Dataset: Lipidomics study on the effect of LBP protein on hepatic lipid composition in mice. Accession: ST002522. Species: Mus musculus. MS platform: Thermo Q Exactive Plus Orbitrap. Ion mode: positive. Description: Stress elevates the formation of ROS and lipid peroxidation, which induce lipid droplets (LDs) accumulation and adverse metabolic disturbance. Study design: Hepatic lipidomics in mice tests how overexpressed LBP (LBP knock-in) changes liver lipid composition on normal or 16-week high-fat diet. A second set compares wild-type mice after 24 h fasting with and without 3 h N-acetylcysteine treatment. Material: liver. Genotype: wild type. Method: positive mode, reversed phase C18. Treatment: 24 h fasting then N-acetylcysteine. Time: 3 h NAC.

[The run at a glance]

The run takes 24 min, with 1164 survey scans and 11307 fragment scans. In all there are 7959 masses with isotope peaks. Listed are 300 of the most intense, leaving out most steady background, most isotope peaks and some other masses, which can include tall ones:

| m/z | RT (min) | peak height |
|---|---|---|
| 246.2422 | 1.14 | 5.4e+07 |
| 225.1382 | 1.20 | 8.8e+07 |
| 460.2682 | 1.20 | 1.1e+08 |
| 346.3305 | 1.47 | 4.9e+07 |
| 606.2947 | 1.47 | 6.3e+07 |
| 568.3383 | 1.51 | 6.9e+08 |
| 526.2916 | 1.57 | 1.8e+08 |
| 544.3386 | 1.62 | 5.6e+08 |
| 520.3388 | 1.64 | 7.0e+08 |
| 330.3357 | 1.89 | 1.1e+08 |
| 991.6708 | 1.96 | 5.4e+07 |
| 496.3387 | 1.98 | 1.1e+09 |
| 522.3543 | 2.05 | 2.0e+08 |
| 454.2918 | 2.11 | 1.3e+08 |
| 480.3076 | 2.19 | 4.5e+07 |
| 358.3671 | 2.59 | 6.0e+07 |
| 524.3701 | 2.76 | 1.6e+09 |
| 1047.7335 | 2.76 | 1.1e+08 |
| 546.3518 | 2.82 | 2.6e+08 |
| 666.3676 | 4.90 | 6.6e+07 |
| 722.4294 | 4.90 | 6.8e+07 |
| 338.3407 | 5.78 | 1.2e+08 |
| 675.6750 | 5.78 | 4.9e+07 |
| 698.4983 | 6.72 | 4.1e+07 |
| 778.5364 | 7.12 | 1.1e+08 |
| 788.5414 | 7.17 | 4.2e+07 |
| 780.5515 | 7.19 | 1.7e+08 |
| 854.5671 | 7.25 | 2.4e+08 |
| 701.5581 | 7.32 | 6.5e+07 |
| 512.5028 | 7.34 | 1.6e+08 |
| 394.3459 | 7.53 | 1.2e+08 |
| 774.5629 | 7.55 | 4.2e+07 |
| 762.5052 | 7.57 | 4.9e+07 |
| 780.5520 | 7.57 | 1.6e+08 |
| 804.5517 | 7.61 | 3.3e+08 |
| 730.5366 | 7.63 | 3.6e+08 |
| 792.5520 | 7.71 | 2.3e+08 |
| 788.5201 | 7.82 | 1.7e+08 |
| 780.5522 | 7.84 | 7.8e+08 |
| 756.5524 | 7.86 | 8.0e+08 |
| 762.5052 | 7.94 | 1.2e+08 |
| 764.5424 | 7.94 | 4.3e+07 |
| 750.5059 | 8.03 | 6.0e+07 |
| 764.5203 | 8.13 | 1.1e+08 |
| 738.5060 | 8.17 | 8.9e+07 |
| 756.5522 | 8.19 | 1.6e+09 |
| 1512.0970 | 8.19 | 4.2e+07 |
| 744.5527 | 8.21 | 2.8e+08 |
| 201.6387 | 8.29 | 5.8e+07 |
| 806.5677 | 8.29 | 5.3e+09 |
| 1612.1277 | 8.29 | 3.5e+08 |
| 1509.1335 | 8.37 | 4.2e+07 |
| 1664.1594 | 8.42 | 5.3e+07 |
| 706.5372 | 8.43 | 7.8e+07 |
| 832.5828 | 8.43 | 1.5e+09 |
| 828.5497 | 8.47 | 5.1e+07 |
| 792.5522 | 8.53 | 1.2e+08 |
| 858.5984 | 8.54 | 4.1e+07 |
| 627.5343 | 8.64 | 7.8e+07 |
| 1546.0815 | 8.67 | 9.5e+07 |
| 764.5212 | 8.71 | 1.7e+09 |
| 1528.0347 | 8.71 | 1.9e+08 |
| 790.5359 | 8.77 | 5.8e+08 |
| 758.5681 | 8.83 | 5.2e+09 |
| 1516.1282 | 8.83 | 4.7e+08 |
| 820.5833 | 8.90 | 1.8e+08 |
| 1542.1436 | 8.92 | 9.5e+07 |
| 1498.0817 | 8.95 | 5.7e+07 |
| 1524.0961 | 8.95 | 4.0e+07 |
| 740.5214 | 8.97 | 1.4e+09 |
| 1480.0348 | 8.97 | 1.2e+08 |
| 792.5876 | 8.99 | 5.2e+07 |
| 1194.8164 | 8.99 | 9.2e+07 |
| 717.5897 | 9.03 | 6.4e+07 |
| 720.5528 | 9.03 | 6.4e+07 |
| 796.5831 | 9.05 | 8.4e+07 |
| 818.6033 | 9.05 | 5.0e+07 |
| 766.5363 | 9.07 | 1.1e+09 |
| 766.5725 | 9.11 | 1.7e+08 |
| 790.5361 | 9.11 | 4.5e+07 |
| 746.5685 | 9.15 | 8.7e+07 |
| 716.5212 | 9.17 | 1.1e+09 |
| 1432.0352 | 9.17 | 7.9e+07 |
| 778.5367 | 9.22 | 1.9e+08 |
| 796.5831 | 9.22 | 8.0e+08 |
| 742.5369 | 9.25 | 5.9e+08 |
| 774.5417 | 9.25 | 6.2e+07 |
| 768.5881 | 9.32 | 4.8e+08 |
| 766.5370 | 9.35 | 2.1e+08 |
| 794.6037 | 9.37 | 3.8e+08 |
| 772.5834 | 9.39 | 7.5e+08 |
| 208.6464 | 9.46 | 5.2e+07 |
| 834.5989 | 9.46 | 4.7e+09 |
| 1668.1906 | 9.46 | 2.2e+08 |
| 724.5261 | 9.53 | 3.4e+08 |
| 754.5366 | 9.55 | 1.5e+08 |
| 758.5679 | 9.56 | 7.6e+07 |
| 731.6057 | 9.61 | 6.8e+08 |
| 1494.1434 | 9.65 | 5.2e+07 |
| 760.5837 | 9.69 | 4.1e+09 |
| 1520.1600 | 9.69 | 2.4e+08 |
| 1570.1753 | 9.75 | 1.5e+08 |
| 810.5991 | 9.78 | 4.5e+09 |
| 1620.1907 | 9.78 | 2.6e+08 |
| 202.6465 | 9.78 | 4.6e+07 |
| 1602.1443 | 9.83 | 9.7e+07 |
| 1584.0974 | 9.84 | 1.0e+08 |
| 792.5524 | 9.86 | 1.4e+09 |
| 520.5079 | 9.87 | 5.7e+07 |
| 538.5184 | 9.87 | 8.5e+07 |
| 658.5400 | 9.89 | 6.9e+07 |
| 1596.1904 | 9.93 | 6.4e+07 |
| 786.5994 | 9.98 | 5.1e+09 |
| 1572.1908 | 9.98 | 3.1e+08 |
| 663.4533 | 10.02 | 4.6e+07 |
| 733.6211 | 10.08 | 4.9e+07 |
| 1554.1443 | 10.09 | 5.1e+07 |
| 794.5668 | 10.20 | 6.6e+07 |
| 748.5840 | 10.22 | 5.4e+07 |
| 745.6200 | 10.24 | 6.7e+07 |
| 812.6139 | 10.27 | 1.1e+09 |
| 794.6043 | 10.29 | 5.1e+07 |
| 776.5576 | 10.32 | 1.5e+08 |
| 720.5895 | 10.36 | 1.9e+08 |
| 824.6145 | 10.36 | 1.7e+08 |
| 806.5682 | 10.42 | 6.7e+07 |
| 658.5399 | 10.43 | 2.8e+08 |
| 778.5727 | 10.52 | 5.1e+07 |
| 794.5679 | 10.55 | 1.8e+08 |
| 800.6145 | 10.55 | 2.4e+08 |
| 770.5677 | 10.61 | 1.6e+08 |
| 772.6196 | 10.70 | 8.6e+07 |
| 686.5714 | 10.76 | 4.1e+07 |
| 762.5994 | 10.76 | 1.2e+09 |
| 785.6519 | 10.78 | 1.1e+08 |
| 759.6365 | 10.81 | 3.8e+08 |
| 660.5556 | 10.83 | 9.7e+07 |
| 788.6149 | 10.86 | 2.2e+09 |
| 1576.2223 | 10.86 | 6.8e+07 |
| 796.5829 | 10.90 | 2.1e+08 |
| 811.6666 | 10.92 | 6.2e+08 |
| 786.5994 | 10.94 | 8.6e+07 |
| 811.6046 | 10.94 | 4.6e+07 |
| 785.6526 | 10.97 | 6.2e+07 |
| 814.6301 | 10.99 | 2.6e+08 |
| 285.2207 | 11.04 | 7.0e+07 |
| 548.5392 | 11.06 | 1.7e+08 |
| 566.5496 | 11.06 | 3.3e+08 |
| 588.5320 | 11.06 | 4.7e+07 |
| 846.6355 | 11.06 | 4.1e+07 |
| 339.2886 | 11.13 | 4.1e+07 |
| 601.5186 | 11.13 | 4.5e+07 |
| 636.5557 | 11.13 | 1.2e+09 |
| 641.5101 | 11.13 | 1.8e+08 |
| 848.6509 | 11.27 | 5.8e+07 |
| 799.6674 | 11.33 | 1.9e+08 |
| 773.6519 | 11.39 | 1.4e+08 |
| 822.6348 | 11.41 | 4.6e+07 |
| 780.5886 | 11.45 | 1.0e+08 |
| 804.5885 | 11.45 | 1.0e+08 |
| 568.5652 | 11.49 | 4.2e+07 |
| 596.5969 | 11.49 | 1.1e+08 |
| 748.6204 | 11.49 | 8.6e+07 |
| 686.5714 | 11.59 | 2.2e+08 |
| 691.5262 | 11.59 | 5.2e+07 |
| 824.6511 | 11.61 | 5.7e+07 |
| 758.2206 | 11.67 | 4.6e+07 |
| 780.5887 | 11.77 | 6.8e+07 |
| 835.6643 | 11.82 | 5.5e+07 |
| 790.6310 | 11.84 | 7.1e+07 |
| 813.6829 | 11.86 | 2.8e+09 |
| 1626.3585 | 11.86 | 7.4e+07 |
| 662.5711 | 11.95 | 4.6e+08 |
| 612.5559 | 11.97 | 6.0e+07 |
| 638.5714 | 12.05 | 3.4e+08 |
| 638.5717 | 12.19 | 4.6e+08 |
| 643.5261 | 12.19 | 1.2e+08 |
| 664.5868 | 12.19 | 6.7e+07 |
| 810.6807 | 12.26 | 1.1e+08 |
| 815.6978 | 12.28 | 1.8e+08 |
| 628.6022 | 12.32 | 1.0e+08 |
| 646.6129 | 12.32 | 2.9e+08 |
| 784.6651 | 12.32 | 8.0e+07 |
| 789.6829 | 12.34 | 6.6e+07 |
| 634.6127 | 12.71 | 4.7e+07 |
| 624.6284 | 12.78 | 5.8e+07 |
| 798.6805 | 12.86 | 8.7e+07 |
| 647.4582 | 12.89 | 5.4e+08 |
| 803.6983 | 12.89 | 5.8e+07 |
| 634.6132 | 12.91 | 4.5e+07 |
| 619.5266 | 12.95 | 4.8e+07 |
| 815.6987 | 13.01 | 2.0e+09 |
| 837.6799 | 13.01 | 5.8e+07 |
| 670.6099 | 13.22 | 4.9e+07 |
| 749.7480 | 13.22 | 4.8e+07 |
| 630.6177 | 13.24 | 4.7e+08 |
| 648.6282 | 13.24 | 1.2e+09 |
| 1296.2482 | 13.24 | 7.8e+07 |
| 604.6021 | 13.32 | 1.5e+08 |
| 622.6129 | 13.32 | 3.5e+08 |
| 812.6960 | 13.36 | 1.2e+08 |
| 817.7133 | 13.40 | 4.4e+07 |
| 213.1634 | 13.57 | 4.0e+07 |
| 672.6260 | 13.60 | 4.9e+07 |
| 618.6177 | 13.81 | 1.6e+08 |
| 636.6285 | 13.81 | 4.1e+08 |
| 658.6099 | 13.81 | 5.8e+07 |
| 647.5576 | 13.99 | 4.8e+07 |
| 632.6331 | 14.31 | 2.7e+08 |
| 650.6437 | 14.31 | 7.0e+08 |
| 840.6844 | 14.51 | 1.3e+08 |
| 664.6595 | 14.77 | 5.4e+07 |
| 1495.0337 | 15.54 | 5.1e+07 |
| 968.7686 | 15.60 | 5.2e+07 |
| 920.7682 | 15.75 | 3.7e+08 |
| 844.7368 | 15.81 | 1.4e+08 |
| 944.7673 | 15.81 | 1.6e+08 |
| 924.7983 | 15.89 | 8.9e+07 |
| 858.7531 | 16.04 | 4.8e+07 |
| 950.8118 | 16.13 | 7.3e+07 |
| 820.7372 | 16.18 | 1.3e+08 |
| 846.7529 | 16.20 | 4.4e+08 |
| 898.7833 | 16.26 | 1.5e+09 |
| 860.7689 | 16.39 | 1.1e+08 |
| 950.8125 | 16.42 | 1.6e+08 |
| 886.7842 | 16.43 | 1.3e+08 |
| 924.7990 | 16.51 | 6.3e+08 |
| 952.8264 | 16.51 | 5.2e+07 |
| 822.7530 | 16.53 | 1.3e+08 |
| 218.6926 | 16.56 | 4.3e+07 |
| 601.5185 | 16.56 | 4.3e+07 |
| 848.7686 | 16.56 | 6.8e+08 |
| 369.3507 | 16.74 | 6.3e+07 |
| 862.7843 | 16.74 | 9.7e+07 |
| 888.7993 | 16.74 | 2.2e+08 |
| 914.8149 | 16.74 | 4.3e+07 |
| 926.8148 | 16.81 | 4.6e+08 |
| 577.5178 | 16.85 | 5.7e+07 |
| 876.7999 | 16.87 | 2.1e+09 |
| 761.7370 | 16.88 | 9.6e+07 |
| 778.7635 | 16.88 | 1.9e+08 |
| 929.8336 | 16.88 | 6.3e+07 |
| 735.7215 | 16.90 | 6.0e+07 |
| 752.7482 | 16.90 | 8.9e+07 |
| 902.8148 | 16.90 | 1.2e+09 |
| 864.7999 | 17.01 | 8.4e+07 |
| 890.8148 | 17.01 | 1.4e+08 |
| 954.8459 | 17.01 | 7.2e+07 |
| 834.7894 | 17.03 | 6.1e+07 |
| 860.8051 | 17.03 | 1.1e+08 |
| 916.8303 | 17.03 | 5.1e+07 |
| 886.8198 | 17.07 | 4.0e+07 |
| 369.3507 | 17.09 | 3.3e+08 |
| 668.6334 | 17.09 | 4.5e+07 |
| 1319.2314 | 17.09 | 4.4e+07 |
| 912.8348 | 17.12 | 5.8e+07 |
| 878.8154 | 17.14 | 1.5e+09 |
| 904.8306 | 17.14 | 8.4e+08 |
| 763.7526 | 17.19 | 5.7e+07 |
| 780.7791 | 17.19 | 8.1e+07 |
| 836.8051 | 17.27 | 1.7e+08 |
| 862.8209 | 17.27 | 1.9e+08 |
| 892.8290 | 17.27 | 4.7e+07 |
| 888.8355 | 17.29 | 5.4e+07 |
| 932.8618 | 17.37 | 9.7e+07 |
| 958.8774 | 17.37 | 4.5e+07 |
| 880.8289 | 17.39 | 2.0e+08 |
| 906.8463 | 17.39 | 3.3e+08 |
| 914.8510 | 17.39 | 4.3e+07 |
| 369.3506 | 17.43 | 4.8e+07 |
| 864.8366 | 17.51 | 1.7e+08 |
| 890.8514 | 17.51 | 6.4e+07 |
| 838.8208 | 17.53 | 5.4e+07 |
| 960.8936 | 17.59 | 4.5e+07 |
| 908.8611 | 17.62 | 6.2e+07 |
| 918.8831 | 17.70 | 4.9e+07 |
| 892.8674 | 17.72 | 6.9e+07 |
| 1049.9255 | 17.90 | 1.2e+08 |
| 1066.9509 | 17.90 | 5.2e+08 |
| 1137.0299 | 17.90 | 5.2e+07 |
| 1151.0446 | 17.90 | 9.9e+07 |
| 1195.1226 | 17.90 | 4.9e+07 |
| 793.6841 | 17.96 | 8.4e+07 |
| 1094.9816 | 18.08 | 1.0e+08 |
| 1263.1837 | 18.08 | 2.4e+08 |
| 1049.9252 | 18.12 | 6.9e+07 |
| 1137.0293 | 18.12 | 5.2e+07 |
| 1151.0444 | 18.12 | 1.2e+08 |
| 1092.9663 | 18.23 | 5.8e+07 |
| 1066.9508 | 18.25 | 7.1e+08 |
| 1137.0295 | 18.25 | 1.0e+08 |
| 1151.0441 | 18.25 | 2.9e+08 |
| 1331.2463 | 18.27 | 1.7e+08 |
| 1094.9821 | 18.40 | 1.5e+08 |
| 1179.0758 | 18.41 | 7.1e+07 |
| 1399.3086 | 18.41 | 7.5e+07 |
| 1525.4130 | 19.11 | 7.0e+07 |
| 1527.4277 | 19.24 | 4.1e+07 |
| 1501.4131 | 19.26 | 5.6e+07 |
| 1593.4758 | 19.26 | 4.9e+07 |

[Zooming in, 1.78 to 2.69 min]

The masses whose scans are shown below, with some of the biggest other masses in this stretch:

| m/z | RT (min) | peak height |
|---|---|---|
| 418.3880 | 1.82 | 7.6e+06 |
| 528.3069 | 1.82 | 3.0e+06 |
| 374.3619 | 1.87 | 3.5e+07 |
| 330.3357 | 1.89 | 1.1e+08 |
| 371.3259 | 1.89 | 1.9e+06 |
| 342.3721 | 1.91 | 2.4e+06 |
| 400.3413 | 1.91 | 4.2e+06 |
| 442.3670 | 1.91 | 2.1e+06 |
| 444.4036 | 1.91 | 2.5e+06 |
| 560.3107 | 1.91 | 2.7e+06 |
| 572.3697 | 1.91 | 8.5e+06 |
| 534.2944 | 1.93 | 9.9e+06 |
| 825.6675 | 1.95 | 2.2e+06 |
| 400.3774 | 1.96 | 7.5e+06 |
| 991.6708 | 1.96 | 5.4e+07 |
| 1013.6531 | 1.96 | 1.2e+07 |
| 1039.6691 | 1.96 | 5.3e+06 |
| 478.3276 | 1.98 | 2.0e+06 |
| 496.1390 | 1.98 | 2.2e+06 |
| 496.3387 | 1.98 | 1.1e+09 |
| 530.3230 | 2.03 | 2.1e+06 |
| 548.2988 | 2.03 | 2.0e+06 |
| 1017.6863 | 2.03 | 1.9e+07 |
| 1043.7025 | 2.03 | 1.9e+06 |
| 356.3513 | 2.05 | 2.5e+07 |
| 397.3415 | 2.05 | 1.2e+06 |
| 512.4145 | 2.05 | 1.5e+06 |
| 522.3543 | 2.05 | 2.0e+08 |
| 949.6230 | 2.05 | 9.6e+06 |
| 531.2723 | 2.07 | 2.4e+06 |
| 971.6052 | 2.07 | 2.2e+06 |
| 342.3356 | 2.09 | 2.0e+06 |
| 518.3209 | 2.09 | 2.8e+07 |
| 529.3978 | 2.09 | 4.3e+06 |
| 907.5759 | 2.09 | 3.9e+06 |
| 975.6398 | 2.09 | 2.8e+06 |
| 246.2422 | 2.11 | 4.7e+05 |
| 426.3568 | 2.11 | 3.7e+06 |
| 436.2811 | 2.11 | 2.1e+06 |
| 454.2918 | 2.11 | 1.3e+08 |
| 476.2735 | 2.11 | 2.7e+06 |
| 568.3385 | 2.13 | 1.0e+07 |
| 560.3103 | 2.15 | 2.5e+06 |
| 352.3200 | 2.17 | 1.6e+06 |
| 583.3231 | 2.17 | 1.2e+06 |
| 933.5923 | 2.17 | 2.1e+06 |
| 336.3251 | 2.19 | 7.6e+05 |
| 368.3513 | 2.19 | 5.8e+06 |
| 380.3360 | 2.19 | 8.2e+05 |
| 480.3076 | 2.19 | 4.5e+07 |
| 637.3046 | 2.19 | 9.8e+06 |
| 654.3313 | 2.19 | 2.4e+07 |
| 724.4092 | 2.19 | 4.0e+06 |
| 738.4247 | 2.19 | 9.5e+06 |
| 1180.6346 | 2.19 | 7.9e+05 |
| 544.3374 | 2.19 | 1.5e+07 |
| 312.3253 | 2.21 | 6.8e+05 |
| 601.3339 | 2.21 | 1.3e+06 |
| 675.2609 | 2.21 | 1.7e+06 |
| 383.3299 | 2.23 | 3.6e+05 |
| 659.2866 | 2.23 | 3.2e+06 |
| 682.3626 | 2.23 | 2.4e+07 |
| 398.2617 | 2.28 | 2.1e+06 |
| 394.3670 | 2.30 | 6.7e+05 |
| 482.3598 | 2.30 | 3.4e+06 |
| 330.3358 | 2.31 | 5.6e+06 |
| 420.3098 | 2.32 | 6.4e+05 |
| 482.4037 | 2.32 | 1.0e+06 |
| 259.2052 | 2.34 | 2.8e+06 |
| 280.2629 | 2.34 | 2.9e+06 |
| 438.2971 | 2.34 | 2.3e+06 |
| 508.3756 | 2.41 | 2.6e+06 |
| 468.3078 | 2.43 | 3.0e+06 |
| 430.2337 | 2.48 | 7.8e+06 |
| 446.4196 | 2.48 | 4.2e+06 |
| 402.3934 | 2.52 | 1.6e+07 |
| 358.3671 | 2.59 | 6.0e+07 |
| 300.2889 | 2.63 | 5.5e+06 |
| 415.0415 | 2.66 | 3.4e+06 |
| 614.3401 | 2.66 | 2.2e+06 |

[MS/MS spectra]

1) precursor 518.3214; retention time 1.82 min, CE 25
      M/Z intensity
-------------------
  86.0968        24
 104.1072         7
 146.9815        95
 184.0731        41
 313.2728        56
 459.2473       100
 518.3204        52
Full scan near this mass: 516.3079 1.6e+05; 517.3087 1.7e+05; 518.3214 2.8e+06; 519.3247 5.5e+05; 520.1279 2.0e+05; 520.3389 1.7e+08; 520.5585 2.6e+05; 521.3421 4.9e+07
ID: Tentatively the lipid LPC 16:0 (C24H50NO7P, [M+Na]+). Estimated probability 0.69.
Peaks: 518.3204 = C24H50NNaO7P+ precursor; 459.2473 = C21H41NaO7P+ loss of C3H9N; 313.2728 = C19H37O3+; 146.9815 = C2H5NaO4P+; 104.1072 = C5H14NO+; 86.0968 = C5H12N+

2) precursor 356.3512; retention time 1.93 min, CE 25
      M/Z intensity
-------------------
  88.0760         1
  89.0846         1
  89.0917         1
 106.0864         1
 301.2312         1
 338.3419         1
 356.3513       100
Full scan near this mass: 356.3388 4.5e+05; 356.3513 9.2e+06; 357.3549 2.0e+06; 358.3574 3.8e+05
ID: Ion formula probably C22H46NO2+. Estimated probability 0.58.
Peaks: 356.3513 = C22H46NO2+ precursor; 338.3419 = C22H44NO+ loss of H2O; 106.0864 = C4H12NO2+; 88.0760 = C4H10NO+
Ranked candidates: 14% n-oleyldiethanolamine, CCCCCCCCC=CCCCCCCCCN(CCO)CCO as [M+H]+; 5% 16-cyclohexylhexadecanoic acid, O=C(O)CCCCCCCCCCCCCCCC1CCCCC1 as [M+NH4]+; 81% other

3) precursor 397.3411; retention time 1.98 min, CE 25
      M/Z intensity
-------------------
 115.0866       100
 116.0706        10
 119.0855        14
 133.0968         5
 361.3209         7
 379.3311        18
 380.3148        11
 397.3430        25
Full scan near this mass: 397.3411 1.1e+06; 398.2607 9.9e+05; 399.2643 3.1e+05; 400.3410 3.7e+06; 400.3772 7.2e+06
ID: Level 3: related to the [M+H]+ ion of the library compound, CCCCCCCCCCCCCCCCCC(=O)NC(CCCN)C(=O)O, with -H2 (-2.0157 Da). Likely C23H44N2O3, observed as [M+H]+. Suggests two fewer hydrogens (one more ring or double bond). The link is tentative.
Peaks: 397.3430 = C23H45N2O3+ precursor; 380.3148 = C23H42NO3+ loss of NH3; 379.3311 = C23H43N2O2+ loss of H2O; 361.3209 = C23H41N2O+ loss of 2 H2O; 133.0968 = C5H13N2O2+; 116.0706 = C5H10NO2+; 115.0866 = C5H11N2O+

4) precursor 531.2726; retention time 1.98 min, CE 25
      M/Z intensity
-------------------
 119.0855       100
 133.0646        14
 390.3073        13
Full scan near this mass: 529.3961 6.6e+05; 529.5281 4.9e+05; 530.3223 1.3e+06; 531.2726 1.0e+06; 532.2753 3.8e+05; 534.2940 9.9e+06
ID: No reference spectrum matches. Tentative formulas, best first: C25H43N2O8S+, score 0.33; C26H44O9P+, score 0.12. By mass alone: 119.0855 C9H11+.

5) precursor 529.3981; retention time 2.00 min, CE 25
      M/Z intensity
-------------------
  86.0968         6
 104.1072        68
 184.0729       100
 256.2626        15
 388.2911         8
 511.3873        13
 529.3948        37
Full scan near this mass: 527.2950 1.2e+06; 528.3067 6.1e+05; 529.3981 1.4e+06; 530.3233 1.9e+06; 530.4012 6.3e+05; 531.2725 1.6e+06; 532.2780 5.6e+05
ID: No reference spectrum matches. Formula: undetermined. By mass alone: 104.1072 C5H14NO+, 86.0968 C5H12N+.

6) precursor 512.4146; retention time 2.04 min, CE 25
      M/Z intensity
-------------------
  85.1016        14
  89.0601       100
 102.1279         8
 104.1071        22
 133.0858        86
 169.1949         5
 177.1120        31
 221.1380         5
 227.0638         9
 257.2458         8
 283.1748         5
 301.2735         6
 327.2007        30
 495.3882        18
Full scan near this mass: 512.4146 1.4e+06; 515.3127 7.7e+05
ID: The ion is C26H58NO8+. Estimated probability 0.99.
Peaks: 495.3882 = C26H55O8+ loss of NH3; 327.2007 = C14H31O8+; 283.1748 = C12H27O7+; 221.1380 = C10H21O5+; 177.1120 = C8H17O4+; 169.1949 = C12H25+; 133.0858 = C6H13O3+; 89.0601 = C4H9O2+; 85.1016 = C6H13+

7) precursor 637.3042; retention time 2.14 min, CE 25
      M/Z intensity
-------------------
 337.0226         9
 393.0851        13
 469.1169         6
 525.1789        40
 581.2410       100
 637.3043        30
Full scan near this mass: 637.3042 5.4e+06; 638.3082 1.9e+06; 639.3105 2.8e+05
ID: Ion formula probably C33H51O8P2+. This ion alone may not settle the call.

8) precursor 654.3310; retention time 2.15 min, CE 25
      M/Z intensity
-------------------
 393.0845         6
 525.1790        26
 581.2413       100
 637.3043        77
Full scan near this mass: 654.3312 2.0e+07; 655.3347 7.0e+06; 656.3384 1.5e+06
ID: Elutes with scan 7, and the two masses fit one molecule, C33H50O8P2, as [M+H]+ there and [M+NH4]+ here. [M+NH4]+ of C33H50O8P2; best candidate, uncertain: CC(C)(C)c1ccc(OP2(=O)OCC3(CO2)COP(=O)(Oc2ccc(C(C)(C)C)cc2C(C)(C)C)OC3)c(C(C)(C)C)c1. Estimated probability 0.63.
Peaks: 637.3043 = C33H51O8P2+ loss of NH3; 581.2413 = C29H43O8P2+ loss of C4H11N; 525.1790 = C25H35O8P2+
Ranked candidates for C33H50O8P2 [M+NH4]+: 63% CC(C)(C)c1ccc(OP2(=O)OCC3(CO2)COP(=O)(Oc2ccc(C(C)(C)C)cc2C(C)(C)C)OC3)c(C(C)(C)C)c1; 37% other

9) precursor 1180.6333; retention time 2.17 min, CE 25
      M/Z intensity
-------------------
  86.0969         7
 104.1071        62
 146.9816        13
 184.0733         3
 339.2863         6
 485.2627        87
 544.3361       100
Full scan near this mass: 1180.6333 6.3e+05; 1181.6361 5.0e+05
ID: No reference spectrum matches. Formula: undetermined. By mass alone: 104.1071 C5H14NO+, 86.0969 C5H12N+.

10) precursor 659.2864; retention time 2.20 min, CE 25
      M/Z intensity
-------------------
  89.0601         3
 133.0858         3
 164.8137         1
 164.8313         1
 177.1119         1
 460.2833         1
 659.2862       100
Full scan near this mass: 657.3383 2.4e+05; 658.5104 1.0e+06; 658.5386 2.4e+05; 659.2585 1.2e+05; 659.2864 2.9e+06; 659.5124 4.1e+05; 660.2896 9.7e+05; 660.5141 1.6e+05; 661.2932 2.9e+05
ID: Elutes with scan 8, and together they fit one molecule, C33H50O8P2, as [M+NH4]+ there and [M+Na]+ here. That would make the ion C33H50NaO8P2+.

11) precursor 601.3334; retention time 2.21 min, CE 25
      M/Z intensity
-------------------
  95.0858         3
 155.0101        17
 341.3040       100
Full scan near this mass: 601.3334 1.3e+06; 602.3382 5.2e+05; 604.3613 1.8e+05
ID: The ion is C27H54O12P+.

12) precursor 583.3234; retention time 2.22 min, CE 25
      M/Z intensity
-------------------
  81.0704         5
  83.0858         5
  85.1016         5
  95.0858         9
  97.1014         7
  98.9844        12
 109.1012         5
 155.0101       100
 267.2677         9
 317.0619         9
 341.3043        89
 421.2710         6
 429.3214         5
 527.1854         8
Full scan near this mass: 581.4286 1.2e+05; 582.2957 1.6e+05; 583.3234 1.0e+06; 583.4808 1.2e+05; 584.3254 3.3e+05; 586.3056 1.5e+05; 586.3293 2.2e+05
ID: Likely the lipid LPI 18:0 (C27H53O12P, [M+H-H2O]+). Estimated probability 0.80.
Peaks: 429.3214 = C24H45O6+; 421.2710 = C21H42O6P+; 341.3043 = C21H41O3+; 267.2677 = C18H35O+; 155.0101 = C3H8O5P+; 109.1012 = C8H13+; 98.9844 = H4O4P+; 97.1014 = C7H13+; 95.0858 = C7H11+; 85.1016 = C6H13+; 83.0858 = C6H11+; 81.0704 = C6H9+

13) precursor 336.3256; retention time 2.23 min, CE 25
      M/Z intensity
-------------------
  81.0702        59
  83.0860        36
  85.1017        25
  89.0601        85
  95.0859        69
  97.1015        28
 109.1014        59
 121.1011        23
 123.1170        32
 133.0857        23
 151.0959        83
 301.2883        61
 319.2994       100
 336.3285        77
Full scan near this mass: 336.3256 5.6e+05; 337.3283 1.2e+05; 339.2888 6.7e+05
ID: Ion formula probably C22H42NO+. Estimated probability 0.87.
Peaks: 336.3285 = C22H42NO+ precursor; 319.2994 = C22H39O+ loss of NH3; 301.2883 = C22H37+ loss of H2O + NH3; 123.1170 = C9H15+; 121.1011 = C9H13+; 109.1014 = C8H13+; 97.1015 = C7H13+; 95.0859 = C7H11+; 85.1017 = C6H13+; 83.0860 = C6H11+; 81.0702 = C6H9+

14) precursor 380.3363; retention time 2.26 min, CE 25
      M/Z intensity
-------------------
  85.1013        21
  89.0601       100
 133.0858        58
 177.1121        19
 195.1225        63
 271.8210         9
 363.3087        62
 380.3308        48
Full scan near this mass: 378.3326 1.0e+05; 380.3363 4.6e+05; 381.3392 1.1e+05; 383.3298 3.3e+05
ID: Likely 3,6,9,12-Tetraoxatetracosan-1-ol, CCCCCCCCCCCCOCCOCCOCCOCCO or a close isomer (C20H42O5, [M+NH4]+). Estimated probability 0.82. Class: Organooxygen compounds.
Peaks: 195.1225 = C8H19O5+; 85.1013 = C6H13+

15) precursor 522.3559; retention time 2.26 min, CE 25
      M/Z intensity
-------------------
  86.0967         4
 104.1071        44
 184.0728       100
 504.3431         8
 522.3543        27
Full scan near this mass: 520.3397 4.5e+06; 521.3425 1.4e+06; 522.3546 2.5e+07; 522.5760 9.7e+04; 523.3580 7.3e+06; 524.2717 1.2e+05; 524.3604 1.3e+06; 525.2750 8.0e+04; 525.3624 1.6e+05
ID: Level 3: LPC 18:1 | C26H52NO7P | [M+H]+.
Peaks: 522.3543 = C26H53NO7P+ precursor; 184.0728 = C5H15NO4P+; 104.1071 = C5H14NO+; 86.0967 = C5H12N+

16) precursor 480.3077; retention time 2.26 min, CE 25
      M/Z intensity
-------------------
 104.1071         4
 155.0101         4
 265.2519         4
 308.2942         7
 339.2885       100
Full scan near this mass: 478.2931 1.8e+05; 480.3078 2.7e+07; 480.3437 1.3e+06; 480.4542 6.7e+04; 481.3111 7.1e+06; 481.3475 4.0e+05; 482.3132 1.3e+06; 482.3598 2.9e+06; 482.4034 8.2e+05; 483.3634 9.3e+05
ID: LPE 18:1, C23H46NO7P, [M+H]+; lysophosphatidylethanolamine by its class-specific fragments.
Peaks: 339.2885 = C21H39O3+; 308.2942 = C20H38NO+; 155.0101 = C3H8O5P+

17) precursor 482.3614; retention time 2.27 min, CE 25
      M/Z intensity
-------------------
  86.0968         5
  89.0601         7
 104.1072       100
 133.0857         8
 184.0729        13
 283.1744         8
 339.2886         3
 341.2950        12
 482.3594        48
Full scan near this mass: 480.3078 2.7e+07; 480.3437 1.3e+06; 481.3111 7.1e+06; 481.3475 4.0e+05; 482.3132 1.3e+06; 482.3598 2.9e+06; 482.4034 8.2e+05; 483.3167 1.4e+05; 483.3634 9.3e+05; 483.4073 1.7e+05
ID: Tentatively the lipid LPC O-16:0 (C24H52NO6P, [M+H]+). Estimated probability 0.67.
Peaks: 482.3594 = C24H53NO6P+ precursor; 184.0729 = C5H15NO4P+; 104.1072 = C5H14NO+; 86.0968 = C5H12N+

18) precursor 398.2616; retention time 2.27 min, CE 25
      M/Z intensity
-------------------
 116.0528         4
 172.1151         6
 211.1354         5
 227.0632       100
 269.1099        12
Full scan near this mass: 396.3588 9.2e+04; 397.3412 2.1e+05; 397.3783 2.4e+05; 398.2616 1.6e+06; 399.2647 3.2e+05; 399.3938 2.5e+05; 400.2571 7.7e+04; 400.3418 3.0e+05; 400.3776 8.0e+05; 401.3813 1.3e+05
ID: Ion formula probably C24H36N3S+. Estimated probability 0.73.
Peaks: 227.0632 = C13H11N2S+; 172.1151 = C9H18NS+
Ranked candidates for C24H35N3S [M+H]+: 10% CCCCN(CCCC)C(=S)Nc1ccc(N(c2ccccc2)C(C)C)cc1 (in silico); 90% other

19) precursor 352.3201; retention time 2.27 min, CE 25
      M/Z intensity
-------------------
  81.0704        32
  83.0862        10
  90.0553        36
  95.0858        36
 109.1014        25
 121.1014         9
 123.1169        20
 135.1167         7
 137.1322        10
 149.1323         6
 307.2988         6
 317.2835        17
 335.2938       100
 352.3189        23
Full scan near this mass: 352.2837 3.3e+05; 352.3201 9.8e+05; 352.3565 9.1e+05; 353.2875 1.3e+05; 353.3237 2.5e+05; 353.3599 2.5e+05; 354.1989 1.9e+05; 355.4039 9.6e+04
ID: The ion is C22H42NO2+. Estimated probability 0.99.
Peaks: 352.3189 = C22H42NO2+ precursor; 335.2938 = C22H39O2+ loss of NH3; 317.2835 = C22H37O+ loss of H2O + NH3; 307.2988 = C21H39O+ loss of CH3NO; 149.1323 = C11H17+; 137.1322 = C10H17+; 135.1167 = C10H15+; 123.1169 = C9H15+; 121.1014 = C9H13+; 109.1014 = C8H13+; 95.0858 = C7H11+; 90.0553 = C3H8NO2+; 83.0862 = C6H11+; 81.0704 = C6H9+

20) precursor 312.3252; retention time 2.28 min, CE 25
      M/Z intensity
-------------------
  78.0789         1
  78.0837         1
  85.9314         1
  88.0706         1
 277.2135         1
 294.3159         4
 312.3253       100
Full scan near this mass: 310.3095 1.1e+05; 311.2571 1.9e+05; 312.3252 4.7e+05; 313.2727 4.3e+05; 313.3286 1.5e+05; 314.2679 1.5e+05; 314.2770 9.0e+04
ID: Ion formula probably C20H42NO+.

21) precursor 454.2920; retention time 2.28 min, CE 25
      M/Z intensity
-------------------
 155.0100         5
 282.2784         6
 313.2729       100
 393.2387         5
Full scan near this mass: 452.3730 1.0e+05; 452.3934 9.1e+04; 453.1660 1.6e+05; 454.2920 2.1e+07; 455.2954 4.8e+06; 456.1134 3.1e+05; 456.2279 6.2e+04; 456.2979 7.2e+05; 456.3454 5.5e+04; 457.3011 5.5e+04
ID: Level 3: LPE 16:0 | C21H44NO7P | [M+H]+.
Peaks: 313.2729 = C19H37O3+; 282.2784 = C18H36NO+; 155.0100 = C3H8O5P+

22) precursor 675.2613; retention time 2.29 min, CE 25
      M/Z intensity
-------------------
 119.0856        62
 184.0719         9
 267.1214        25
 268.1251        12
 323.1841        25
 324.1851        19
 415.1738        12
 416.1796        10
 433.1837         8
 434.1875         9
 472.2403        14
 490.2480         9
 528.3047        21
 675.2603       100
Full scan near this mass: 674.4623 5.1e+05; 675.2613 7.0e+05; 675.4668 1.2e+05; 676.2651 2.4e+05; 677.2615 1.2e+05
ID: Comes out with scan 8, and together they fit one molecule, C33H50O8P2, as [M+NH4]+ there and [M+K]+ here. [M+K]+ of C33H50O8P2; best candidate, uncertain: CC(C)(C)c1ccc(OP2(=O)OCC3(CO2)COP(=O)(Oc2ccc(C(C)(C)C)cc2C(C)(C)C)OC3)c(C(C)(C)C)c1. This ion alone may not settle the call. Estimated probability 0.57.
Peaks: 675.2603 = C33H50KO8P2+ precursor; 119.0856 = C9H11+

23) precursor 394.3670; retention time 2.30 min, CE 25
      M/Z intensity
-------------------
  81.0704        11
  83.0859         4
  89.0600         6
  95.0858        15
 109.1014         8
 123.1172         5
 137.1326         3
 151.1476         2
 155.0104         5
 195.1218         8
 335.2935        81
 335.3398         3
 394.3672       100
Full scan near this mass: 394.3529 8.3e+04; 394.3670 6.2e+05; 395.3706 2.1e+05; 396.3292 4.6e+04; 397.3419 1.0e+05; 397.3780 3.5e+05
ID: Ion C25H48NO2+, likely [M]+ of C25H48NO2; structure open.

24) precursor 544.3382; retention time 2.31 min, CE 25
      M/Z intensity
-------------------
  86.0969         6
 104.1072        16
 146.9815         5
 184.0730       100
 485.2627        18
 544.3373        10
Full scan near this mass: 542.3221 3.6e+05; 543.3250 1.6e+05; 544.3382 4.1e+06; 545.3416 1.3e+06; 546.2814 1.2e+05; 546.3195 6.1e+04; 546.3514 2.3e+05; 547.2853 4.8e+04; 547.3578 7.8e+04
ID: [M+H]+ of LPC 20:4, C28H50NO7P. Estimated probability 0.90.
Peaks: 544.3373 = C28H51NO7P+ precursor; 184.0730 = C5H15NO4P+; 104.1072 = C5H14NO+; 86.0969 = C5H12N+

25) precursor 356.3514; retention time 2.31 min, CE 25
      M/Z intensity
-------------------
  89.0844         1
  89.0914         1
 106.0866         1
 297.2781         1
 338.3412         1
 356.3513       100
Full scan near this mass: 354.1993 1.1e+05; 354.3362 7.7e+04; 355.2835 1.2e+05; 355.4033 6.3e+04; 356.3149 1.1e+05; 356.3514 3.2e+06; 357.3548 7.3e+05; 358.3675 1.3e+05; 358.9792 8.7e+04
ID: Ion formula probably C22H46NO2+. Estimated probability 0.66.
Peaks: 356.3513 = C22H46NO2+ precursor; 338.3412 = C22H44NO+ loss of H2O; 297.2781 = C19H37O2+ loss of C3H9N; 106.0866 = C4H12NO2+
Ranked candidates for C22H45NO2 [M+H]+: 48% n-oleyldiethanolamine, CCCCCCCCC=CCCCCCCCCN(CCO)CCO; 52% other

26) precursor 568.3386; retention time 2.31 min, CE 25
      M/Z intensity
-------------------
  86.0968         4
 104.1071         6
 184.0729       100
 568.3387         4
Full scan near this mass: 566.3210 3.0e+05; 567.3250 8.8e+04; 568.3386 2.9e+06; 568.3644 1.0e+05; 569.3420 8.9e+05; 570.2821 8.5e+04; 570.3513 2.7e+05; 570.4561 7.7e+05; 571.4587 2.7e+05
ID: Fragments are those of a lysophosphatidylcholine. Mass fits LPC 22:6, C30H50NO7P, as [M+H]+.
Peaks: 568.3387 = C30H51NO7P+ precursor; 184.0729 = C5H15NO4P+; 104.1071 = C5H14NO+; 86.0968 = C5H12N+

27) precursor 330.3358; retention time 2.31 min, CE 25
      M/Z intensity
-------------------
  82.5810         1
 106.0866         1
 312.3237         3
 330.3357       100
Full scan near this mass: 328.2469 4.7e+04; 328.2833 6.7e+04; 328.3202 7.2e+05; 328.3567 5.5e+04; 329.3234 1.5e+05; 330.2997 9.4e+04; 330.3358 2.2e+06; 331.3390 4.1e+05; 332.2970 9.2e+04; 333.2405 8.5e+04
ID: The ion is C20H44NO2+. A better scan would help confirm this.

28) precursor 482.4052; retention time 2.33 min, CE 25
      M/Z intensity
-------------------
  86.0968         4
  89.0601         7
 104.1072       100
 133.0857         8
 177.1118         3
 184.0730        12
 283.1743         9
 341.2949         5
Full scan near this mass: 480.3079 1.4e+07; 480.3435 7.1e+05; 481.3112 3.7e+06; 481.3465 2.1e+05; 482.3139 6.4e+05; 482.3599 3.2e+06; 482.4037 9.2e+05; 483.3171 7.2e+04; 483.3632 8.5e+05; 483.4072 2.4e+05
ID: Ion formula probably C25H56NO7+. Estimated probability 0.75. The spectrum may be mixed.
Peaks: 283.1743 = C12H27O7+

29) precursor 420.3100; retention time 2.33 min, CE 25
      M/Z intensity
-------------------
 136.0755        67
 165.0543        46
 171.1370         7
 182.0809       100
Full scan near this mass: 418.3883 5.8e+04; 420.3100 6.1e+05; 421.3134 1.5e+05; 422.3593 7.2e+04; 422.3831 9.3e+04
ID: Neutral formula C25H41NO4 ([M+H]+); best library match Tyr-C16:0, SMILES CCCCCCCCCCCCCCCC(=O)NC(Cc1ccc(O)cc1)C(=O)O. Chain isomers are possible.
Peaks: 182.0809 = C9H12NO3+; 165.0543 = C9H9O3+; 136.0755 = C8H10NO+

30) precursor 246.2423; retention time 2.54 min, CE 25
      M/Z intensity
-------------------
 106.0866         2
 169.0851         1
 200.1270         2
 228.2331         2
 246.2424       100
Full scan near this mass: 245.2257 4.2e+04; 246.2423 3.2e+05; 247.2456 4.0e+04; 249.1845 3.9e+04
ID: The ion is C14H32NO2+. Estimated probability 1.00.
Peaks: 246.2424 = C14H32NO2+ precursor; 228.2331 = C14H30NO+ loss of H2O; 106.0866 = C4H12NO2+

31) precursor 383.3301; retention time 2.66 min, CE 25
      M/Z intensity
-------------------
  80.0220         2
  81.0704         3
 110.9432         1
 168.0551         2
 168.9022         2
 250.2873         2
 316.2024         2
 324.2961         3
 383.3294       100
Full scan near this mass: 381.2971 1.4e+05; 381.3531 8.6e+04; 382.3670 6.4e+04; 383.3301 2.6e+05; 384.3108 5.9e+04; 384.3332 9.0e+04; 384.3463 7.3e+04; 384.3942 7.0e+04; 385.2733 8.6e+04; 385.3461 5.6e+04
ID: The ion is C27H43O+. A better scan would help confirm this.

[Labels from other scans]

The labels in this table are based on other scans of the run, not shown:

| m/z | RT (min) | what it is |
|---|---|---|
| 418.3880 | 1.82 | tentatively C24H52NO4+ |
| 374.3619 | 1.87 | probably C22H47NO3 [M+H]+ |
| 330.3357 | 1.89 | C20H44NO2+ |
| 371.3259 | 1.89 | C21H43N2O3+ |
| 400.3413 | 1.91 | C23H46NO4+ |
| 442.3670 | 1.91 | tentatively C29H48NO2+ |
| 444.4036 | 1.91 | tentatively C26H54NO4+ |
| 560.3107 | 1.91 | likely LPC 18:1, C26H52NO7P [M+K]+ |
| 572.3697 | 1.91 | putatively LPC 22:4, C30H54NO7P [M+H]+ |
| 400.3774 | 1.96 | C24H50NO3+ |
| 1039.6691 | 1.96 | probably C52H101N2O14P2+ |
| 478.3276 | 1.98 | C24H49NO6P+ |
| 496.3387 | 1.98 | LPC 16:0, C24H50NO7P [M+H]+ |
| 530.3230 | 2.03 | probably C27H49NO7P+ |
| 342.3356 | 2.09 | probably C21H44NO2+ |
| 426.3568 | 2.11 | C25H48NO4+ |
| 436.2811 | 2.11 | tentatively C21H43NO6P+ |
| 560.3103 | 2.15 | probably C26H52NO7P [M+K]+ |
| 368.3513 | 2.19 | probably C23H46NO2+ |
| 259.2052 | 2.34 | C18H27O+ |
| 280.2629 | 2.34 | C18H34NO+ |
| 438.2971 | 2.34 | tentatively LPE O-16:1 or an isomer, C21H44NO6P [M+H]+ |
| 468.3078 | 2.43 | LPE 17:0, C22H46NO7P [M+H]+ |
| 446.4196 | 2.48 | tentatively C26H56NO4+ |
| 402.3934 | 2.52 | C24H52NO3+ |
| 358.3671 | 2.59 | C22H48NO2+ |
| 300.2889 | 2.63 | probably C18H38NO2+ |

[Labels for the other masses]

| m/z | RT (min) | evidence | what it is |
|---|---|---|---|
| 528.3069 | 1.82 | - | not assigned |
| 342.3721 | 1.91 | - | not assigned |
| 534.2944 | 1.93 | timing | probably [M+K]+ of the molecule that gives 496.3387 (LPC 16:0) |
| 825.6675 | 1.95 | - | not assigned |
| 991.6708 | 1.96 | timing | probably [2M+H]+ of the molecule that gives 496.3387 (LPC 16:0) |
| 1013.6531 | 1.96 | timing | probably [2M+Na]+ of the molecule that gives 496.3387 (LPC 16:0) |
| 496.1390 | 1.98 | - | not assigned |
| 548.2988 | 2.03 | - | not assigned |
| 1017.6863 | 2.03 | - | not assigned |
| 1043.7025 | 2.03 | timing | probably [2M+H]+ of the molecule that gives 522.3543 (LPC 18:1) |
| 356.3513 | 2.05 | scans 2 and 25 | tentatively C22H46NO2+ |
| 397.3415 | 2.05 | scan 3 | probably C23H44N2O3 [M+H]+ |
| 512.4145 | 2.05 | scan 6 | C26H58NO8+ |
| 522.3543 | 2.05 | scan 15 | LPC 18:1, C26H52NO7P [M+H]+ |
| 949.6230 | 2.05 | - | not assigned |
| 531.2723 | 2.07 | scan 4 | not assigned |
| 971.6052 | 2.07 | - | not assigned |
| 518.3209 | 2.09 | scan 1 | tentatively LPC 16:0, C24H50NO7P [M+Na]+ |
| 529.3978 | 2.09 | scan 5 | not assigned |
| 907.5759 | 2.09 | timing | probably [2M+H]+ of the molecule that gives 454.2918 (LPE 16:0) |
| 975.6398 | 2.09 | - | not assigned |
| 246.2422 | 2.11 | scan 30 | C14H32NO2+ |
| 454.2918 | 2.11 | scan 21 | LPE 16:0, C21H44NO7P [M+H]+ |
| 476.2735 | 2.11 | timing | probably [M+Na]+ of the molecule that gives 454.2918 (LPE 16:0) |
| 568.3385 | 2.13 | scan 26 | LPC 22:6, C30H50NO7P [M+H]+ |
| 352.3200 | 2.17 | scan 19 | C22H42NO2+ |
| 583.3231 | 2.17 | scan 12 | likely LPI 18:0, C27H53O12P [M+H-H2O]+ |
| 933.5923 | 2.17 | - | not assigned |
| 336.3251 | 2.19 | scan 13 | tentatively C22H42NO+ |
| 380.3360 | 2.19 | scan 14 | likely 3,6,9,12-Tetraoxatetracosan-1-ol or an isomer, C20H42O5 [M+NH4]+, usually a lab contaminant |
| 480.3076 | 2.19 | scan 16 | LPE 18:1, C23H46NO7P [M+H]+ |
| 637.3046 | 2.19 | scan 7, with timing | probably [M+H]+ of the molecule that gives 654.3313 (C33H50O8P2), usually a lab contaminant |
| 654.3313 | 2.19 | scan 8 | tentatively CC(C)(C)c1ccc(OP2(=O)OCC3(CO2)COP(=O)(Oc2ccc(C(C)(C)C)cc2C(C)(C)C)OC3)c(C(C)(C)C)c1, C33H50O8P2 [M+NH4]+, usually a lab contaminant |
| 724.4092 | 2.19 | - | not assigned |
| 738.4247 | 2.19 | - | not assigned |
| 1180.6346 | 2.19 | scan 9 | not assigned |
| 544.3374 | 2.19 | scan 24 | LPC 20:4, C28H50NO7P [M+H]+ |
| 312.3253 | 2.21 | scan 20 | tentatively C20H42NO+ |
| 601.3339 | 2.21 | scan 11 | probably C27H54O12P+ |
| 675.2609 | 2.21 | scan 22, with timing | probably [M+K]+ of the molecule that gives 654.3313 (C33H50O8P2), usually a lab contaminant |
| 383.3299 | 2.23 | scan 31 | probably C27H43O+ |
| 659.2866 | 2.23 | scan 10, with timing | probably [M+Na]+ of the molecule that gives 654.3313 (C33H50O8P2), usually a lab contaminant |
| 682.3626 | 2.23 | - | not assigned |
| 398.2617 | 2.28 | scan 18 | tentatively C24H36N3S+ |
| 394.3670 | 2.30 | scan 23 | probably C25H48NO2 [M]+ |
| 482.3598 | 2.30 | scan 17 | tentatively LPC O-16:0, C24H52NO6P [M+H]+ |
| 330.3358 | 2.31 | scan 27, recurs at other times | probably C20H44NO2+ (perhaps background, or a peak's tail) |
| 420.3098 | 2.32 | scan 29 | putatively Tyr-C16:0 or an isomer, C25H41NO4 [M+H]+ |
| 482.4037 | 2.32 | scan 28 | tentatively C25H56NO7+ (the spectrum may be mixed) |
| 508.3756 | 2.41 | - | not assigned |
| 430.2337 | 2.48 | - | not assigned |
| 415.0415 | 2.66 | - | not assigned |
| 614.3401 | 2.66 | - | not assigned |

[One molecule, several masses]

- At 1.98 min, 4 masses probably come from one molecule, LPC 16:0 (C24H50NO7P): 496.3387 [M+H]+, 534.2944 [M+K]+, 991.6708 [2M+H]+ and 1013.6531 [2M+Na]+.
- At 2.05 min, 2 masses probably come from one molecule, LPC 18:1 (C26H52NO7P): 522.3543 [M+H]+ and 1043.7025 [2M+H]+.
- At 2.11 min, 3 masses probably come from one molecule, LPE 16:0 (C21H44NO7P): 454.2918 [M+H]+, 476.2735 [M+Na]+ and 907.5759 [2M+H]+.
- At 2.19 min, 4 masses probably come from one molecule, tentatively CC(C)(C)c1ccc(OP2(=O)OCC3(CO2)COP(=O)(Oc2ccc(C(C)(C)C)cc2C(C)(C)C)OC3)c(C(C)(C)C)c1 (C33H50O8P2), usually a lab contaminant: 654.3313 [M+NH4]+, 637.3046 [M+H]+, 659.2866 [M+Na]+ and 675.2609 [M+K]+.